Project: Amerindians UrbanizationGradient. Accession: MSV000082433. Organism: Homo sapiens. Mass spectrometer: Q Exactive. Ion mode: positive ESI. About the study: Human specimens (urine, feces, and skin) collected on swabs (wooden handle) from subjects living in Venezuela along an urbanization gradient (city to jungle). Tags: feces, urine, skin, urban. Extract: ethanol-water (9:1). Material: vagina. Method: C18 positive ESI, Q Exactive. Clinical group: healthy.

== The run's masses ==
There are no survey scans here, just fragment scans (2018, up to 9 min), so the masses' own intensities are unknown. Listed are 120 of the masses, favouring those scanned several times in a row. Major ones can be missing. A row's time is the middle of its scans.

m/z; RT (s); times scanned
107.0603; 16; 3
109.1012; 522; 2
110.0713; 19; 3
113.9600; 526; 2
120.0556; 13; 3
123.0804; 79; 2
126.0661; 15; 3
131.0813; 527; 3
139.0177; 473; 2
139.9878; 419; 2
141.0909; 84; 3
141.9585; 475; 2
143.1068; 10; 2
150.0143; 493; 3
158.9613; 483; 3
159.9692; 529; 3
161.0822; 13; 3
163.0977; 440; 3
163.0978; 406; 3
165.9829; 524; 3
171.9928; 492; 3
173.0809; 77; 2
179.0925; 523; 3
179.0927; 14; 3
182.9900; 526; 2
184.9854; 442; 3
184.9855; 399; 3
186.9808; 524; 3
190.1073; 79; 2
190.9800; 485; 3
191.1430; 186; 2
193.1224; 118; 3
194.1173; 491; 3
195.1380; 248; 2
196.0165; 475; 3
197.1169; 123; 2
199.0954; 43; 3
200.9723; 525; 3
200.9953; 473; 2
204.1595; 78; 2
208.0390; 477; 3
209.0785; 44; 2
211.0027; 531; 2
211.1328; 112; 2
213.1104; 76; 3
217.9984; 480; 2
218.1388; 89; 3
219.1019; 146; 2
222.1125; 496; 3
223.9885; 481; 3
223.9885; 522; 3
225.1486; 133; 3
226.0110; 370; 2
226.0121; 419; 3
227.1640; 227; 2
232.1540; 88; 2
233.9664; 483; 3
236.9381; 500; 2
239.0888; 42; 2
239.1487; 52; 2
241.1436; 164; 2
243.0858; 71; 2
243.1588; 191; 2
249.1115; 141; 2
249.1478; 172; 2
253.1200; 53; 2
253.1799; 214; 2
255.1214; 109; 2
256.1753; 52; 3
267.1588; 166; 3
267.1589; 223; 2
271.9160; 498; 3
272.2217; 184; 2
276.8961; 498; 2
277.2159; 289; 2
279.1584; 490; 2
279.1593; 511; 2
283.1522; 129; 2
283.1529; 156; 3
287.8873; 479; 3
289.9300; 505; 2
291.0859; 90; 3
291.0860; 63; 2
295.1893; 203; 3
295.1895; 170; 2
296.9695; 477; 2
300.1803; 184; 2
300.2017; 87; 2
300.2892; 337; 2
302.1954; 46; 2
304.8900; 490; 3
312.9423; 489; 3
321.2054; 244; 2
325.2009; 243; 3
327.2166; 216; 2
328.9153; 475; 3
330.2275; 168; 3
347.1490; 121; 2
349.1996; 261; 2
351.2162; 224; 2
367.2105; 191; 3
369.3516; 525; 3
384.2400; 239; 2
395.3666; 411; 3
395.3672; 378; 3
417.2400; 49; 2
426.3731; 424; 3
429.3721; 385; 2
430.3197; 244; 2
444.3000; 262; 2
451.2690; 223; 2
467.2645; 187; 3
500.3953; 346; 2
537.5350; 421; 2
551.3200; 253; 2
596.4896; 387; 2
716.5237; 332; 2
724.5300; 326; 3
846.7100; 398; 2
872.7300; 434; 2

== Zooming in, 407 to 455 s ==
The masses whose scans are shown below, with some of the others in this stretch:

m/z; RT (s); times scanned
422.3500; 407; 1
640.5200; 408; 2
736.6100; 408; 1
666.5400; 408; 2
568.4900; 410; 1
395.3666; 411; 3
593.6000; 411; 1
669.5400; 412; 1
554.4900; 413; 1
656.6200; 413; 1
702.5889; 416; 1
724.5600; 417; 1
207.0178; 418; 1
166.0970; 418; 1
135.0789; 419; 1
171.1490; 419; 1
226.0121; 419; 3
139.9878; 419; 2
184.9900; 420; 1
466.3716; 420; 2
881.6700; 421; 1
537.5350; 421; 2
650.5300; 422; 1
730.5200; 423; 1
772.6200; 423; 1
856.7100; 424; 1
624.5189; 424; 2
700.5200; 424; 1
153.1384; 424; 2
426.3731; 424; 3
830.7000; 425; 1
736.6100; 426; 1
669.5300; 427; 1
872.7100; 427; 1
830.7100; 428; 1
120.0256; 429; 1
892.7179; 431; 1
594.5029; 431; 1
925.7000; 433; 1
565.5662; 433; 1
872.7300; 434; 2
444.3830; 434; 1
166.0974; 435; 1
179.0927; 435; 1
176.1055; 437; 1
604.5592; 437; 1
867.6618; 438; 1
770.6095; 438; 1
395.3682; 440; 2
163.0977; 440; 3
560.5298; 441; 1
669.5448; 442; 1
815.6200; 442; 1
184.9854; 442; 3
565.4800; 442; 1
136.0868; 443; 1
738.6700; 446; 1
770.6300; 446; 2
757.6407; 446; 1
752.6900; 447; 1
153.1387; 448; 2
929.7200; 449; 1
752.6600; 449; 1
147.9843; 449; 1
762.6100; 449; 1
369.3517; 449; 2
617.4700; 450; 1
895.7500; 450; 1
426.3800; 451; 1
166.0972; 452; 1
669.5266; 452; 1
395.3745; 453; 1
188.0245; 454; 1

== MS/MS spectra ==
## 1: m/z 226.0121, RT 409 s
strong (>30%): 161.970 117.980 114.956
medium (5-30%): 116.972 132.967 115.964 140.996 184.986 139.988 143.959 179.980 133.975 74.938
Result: Reads as inorganic or metal-containing ion.

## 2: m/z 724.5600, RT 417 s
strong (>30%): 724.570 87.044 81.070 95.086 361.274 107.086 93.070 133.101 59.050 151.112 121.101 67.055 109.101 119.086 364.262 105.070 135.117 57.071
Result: Fragments with one fitting formula: 107.086 C8H11+, 95.086 C7H11+, 93.070 C7H9+, 87.044 C4H7O2+, 81.070 C6H9+. Ranked ion formulas (unconfirmed): C38H78NO11+, score 0.31. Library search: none.

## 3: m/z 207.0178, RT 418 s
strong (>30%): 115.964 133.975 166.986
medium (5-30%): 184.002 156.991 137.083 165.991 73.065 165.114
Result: Reads as inorganic or metal-containing ion. This scan alone may not settle the call.

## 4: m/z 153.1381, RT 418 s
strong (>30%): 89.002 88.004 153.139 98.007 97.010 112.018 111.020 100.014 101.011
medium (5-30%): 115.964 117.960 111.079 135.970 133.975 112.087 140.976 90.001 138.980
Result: Ion formula probably C9H17N2+. This ion alone may not settle the call. Much of the strong signal is not assigned to this ion.

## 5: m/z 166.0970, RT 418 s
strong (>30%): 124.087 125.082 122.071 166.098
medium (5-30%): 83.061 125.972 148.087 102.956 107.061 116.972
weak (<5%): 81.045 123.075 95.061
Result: Losses from the precursor: C2H2O to 124.087. Fragment formulas: 148.087 C8H10N3+, 124.087 C6H10N3+, 122.071 C6H8N3+, 83.061 C4H7N2+. Likely formula C8H11N3O ([M+H]+, ion C8H12N3O+).
Ranked candidates for C8H11N3O [M+H]+: N-[(2-methylpyrimidin-4-yl)methyl]acetamide, CC(=O)NCc1ccnc(C)n1 (0.05) | CC(=O)Cc1cnc(C)nc1N (in silico) (0.05) | Cc1ncc(CCC=O)c(N)n1 (in silico) (0.03) | something else (0.87)

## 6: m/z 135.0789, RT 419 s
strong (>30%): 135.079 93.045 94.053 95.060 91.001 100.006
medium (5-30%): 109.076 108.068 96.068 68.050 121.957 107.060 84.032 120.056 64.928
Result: Losses from the precursor: HCN to 108.068. Fragments with one fitting formula: 120.056 C6H6N3+, 107.060 C6H7N2+, 95.060 C5H7N2+, 93.045 C5H5N2+, 68.050 C4H6N+. Formula: undetermined. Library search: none.

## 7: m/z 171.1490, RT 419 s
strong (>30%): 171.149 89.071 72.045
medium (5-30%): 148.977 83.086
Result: Peaks explained: 89.071 C3H9N2O+, 83.086 C6H11+, 72.045 C3H6NO+. Likely formula C9H18N2O ([M+H]+, ion C9H19N2O+).
Ranked candidates for C9H18N2O [M+H]+: 3-Cyclohexyl-1,1-dimethylurea, CN(C)C(=O)NC1CCCCC1 (0.28) | something else (0.72)

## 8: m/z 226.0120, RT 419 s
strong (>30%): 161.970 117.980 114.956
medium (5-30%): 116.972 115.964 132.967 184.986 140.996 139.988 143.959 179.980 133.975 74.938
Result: Reads as inorganic or metal-containing ion.

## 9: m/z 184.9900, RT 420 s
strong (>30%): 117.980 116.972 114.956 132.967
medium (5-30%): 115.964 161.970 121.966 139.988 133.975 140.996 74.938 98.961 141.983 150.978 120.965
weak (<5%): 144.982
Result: Reads as inorganic or metal-containing ion.

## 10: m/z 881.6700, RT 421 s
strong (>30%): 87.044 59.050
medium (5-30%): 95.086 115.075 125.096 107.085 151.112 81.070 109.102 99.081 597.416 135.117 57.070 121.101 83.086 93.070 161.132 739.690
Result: Fragments with one fitting formula: 107.085 C8H11+, 95.086 C7H11+, 87.044 C4H7O2+, 81.070 C6H9+, 59.050 C3H7O+. Formula: undetermined. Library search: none.

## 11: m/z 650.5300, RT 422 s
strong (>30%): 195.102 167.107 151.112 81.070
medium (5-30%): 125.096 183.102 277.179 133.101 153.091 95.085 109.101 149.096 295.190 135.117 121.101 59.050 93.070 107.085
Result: Fragments with one fitting formula: 151.112 C10H15O+, 135.117 C10H15+, 109.101 C8H13+, 95.085 C7H11+, 81.070 C6H9+. Ranked ion formulas (unconfirmed): C34H72N3O8+, score 0.13. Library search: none.

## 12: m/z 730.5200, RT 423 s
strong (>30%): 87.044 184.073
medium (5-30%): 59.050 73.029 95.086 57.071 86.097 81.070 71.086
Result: Fragments with one fitting formula: 95.086 C7H11+, 87.044 C4H7O2+, 73.029 C3H5O2+, 59.050 C3H7O+, 57.071 C4H9+. Ranked ion formulas (unconfirmed): C43H73NO6P+, score 0.10. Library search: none.

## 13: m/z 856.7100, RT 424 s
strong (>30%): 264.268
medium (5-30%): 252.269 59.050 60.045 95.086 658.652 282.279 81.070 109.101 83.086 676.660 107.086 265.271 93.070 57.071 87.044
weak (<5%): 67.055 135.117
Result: Fragments with one fitting formula: 109.101 C8H13+, 95.086 C7H11+, 81.070 C6H9+, 60.045 C2H6NO+, 59.050 C3H7O+. Formula: undetermined. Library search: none.

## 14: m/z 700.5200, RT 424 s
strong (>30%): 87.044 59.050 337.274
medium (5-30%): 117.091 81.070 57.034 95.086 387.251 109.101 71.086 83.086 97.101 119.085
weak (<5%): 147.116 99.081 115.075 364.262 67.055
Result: Fragments with one fitting formula: 95.086 C7H11+, 87.044 C4H7O2+, 81.070 C6H9+, 59.050 C3H7O+, 57.034 C3H5O+. Formula: undetermined. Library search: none.

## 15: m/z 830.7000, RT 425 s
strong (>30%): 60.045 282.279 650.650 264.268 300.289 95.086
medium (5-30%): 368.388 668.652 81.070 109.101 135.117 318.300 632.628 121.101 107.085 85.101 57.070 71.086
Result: Fragments with one fitting formula: 135.117 C10H15+, 109.101 C8H13+, 95.086 C7H11+, 81.070 C6H9+, 60.045 C2H6NO+. Formula: undetermined. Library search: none.

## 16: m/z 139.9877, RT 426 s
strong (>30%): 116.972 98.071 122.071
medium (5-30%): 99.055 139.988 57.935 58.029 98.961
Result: Reads as inorganic or metal-containing ion. This scan alone may not settle the call.

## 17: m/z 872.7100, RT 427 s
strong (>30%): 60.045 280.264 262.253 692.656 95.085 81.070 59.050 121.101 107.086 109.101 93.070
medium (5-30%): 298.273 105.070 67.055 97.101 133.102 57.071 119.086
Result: Fragments with one fitting formula: 107.086 C8H11+, 95.085 C7H11+, 81.070 C6H9+, 60.045 C2H6NO+, 59.050 C3H7O+. Formula: undetermined. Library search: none.

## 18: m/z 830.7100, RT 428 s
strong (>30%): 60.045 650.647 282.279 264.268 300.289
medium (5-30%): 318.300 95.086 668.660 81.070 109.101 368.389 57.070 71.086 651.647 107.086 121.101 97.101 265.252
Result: Fragment formulas: 650.647 C42H84NO3+, 60.045 C2H6NO+. Likely formula C48H95NO9 ([M+H]+, ion C48H96NO9+).

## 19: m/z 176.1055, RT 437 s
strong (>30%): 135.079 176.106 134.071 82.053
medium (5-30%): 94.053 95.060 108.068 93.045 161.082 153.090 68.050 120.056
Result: Fragments with one fitting formula: 68.050 C4H6N+. Formula: undetermined. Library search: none.

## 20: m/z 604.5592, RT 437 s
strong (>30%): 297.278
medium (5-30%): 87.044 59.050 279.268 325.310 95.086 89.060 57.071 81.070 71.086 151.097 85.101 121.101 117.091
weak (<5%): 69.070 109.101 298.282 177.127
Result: Fragments with one fitting formula: 95.086 C7H11+, 89.060 C4H9O2+, 87.044 C4H7O2+, 59.050 C3H7O+, 57.071 C4H9+. Formula: undetermined. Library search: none.

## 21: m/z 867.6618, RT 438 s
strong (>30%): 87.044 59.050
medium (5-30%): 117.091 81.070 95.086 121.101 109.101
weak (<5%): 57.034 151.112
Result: Fragments with one fitting formula: 109.101 C8H13+, 95.086 C7H11+, 87.044 C4H7O2+, 81.070 C6H9+, 59.050 C3H7O+. Formula: undetermined. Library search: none.

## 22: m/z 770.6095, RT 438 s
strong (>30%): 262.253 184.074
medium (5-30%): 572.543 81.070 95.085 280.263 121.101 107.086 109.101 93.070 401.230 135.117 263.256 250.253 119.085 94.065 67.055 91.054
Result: Fragments with one fitting formula: 109.101 C8H13+, 107.086 C8H11+, 95.085 C7H11+, 93.070 C7H9+, 81.070 C6H9+. Formula: undetermined. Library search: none.

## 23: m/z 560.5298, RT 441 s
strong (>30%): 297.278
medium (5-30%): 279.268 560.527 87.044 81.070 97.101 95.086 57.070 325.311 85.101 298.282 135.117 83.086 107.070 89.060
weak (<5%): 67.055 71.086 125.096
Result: Fragments with one fitting formula: 97.101 C7H13+, 95.086 C7H11+, 87.044 C4H7O2+, 81.070 C6H9+, 57.070 C4H9+. Formula: undetermined. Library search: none.

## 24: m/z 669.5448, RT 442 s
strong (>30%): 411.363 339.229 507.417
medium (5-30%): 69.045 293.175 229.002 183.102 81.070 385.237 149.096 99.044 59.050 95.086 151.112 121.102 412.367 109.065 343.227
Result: Ion formula probably C38H73N2O7+. This scan alone may not settle the call.

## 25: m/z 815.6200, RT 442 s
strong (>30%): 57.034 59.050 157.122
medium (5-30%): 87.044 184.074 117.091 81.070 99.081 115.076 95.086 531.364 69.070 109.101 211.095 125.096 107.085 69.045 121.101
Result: Fragments with one fitting formula: 115.076 C6H11O2+, 87.044 C4H7O2+, 81.070 C6H9+, 59.050 C3H7O+, 57.034 C3H5O+. Formula: undetermined. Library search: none.

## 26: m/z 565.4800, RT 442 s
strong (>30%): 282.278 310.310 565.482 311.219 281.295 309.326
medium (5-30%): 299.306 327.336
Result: Ranked ion formulas (unconfirmed): C30H65N2O7+, score 0.09. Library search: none.

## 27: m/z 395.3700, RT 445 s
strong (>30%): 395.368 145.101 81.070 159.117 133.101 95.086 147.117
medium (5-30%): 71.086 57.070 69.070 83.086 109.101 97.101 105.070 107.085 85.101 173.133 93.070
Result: Fragment formulas: 159.117 C12H15+, 145.101 C11H13+, 95.086 C7H11+, 81.070 C6H9+. Likely formula C29H50O2 ([M+H-2H2O]+, ion C29H47+). Likely class: Steroids and steroid derivatives.

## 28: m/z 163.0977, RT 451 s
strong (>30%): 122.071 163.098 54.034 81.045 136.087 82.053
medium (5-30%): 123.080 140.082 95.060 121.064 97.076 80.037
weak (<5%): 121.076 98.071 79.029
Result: Peaks explained: 136.087 C7H10N3+, 122.071 C6H8N3+, 97.076 C5H9N2+, 95.060 C5H7N2+, 81.045 C4H5N2+, 54.034 C3H4N+. Ion formula C8H11N4+; adduct and structure open.

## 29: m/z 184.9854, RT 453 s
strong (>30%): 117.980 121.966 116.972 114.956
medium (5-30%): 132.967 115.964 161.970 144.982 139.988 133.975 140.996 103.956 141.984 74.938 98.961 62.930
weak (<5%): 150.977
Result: Reads as inorganic or metal-containing ion.

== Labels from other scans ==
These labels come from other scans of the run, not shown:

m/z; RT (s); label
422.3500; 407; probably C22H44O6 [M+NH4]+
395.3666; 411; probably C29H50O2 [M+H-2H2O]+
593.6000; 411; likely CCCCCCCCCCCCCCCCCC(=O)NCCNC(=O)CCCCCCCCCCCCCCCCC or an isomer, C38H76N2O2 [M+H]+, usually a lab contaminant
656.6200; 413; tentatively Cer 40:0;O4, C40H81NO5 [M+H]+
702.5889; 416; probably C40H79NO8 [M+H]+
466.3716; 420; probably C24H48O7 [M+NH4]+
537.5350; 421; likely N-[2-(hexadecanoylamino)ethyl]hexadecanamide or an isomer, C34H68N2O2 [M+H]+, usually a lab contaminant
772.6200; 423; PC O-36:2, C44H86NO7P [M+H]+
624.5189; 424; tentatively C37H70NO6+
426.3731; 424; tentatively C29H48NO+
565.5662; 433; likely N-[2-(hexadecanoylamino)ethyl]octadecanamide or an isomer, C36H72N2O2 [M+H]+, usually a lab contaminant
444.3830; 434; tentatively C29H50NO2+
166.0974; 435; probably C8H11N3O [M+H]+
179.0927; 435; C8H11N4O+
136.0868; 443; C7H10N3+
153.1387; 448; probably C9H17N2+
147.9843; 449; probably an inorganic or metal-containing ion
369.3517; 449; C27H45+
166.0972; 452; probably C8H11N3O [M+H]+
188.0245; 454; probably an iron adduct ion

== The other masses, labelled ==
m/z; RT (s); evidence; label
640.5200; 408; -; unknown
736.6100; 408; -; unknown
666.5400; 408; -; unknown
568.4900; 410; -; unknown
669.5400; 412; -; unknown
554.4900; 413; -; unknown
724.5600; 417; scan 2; unknown
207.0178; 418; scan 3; probably an inorganic or metal-containing ion
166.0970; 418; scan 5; probably C8H11N3O [M+H]+
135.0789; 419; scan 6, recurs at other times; unknown (perhaps background, or a peak's tail)
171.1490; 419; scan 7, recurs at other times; probably C9H18N2O [M+H]+ (perhaps background, or a peak's tail)
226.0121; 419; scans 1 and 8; probably an inorganic or metal-containing ion
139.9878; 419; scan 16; probably an inorganic or metal-containing ion
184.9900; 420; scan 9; probably an inorganic or metal-containing ion
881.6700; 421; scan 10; unknown
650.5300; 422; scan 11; unknown
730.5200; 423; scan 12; unknown
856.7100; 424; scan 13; unknown
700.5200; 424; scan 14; unknown
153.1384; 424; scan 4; tentatively C9H17N2+ (the spectrum may be mixed)
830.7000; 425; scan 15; unknown
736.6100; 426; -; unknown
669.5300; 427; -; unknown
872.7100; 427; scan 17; unknown
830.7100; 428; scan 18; probably C48H95NO9 [M+H]+
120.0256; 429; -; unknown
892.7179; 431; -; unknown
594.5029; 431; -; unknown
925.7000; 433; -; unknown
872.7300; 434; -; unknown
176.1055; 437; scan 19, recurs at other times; unknown (perhaps background, or a peak's tail)
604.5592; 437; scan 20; unknown
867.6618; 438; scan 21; unknown
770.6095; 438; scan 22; unknown
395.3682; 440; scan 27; probably C29H50O2 [M+H-2H2O]+
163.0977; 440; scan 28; C8H11N4+
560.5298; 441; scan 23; unknown
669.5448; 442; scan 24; tentatively C38H73N2O7+
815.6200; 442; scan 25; unknown
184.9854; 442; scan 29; probably an inorganic or metal-containing ion
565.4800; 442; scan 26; unknown
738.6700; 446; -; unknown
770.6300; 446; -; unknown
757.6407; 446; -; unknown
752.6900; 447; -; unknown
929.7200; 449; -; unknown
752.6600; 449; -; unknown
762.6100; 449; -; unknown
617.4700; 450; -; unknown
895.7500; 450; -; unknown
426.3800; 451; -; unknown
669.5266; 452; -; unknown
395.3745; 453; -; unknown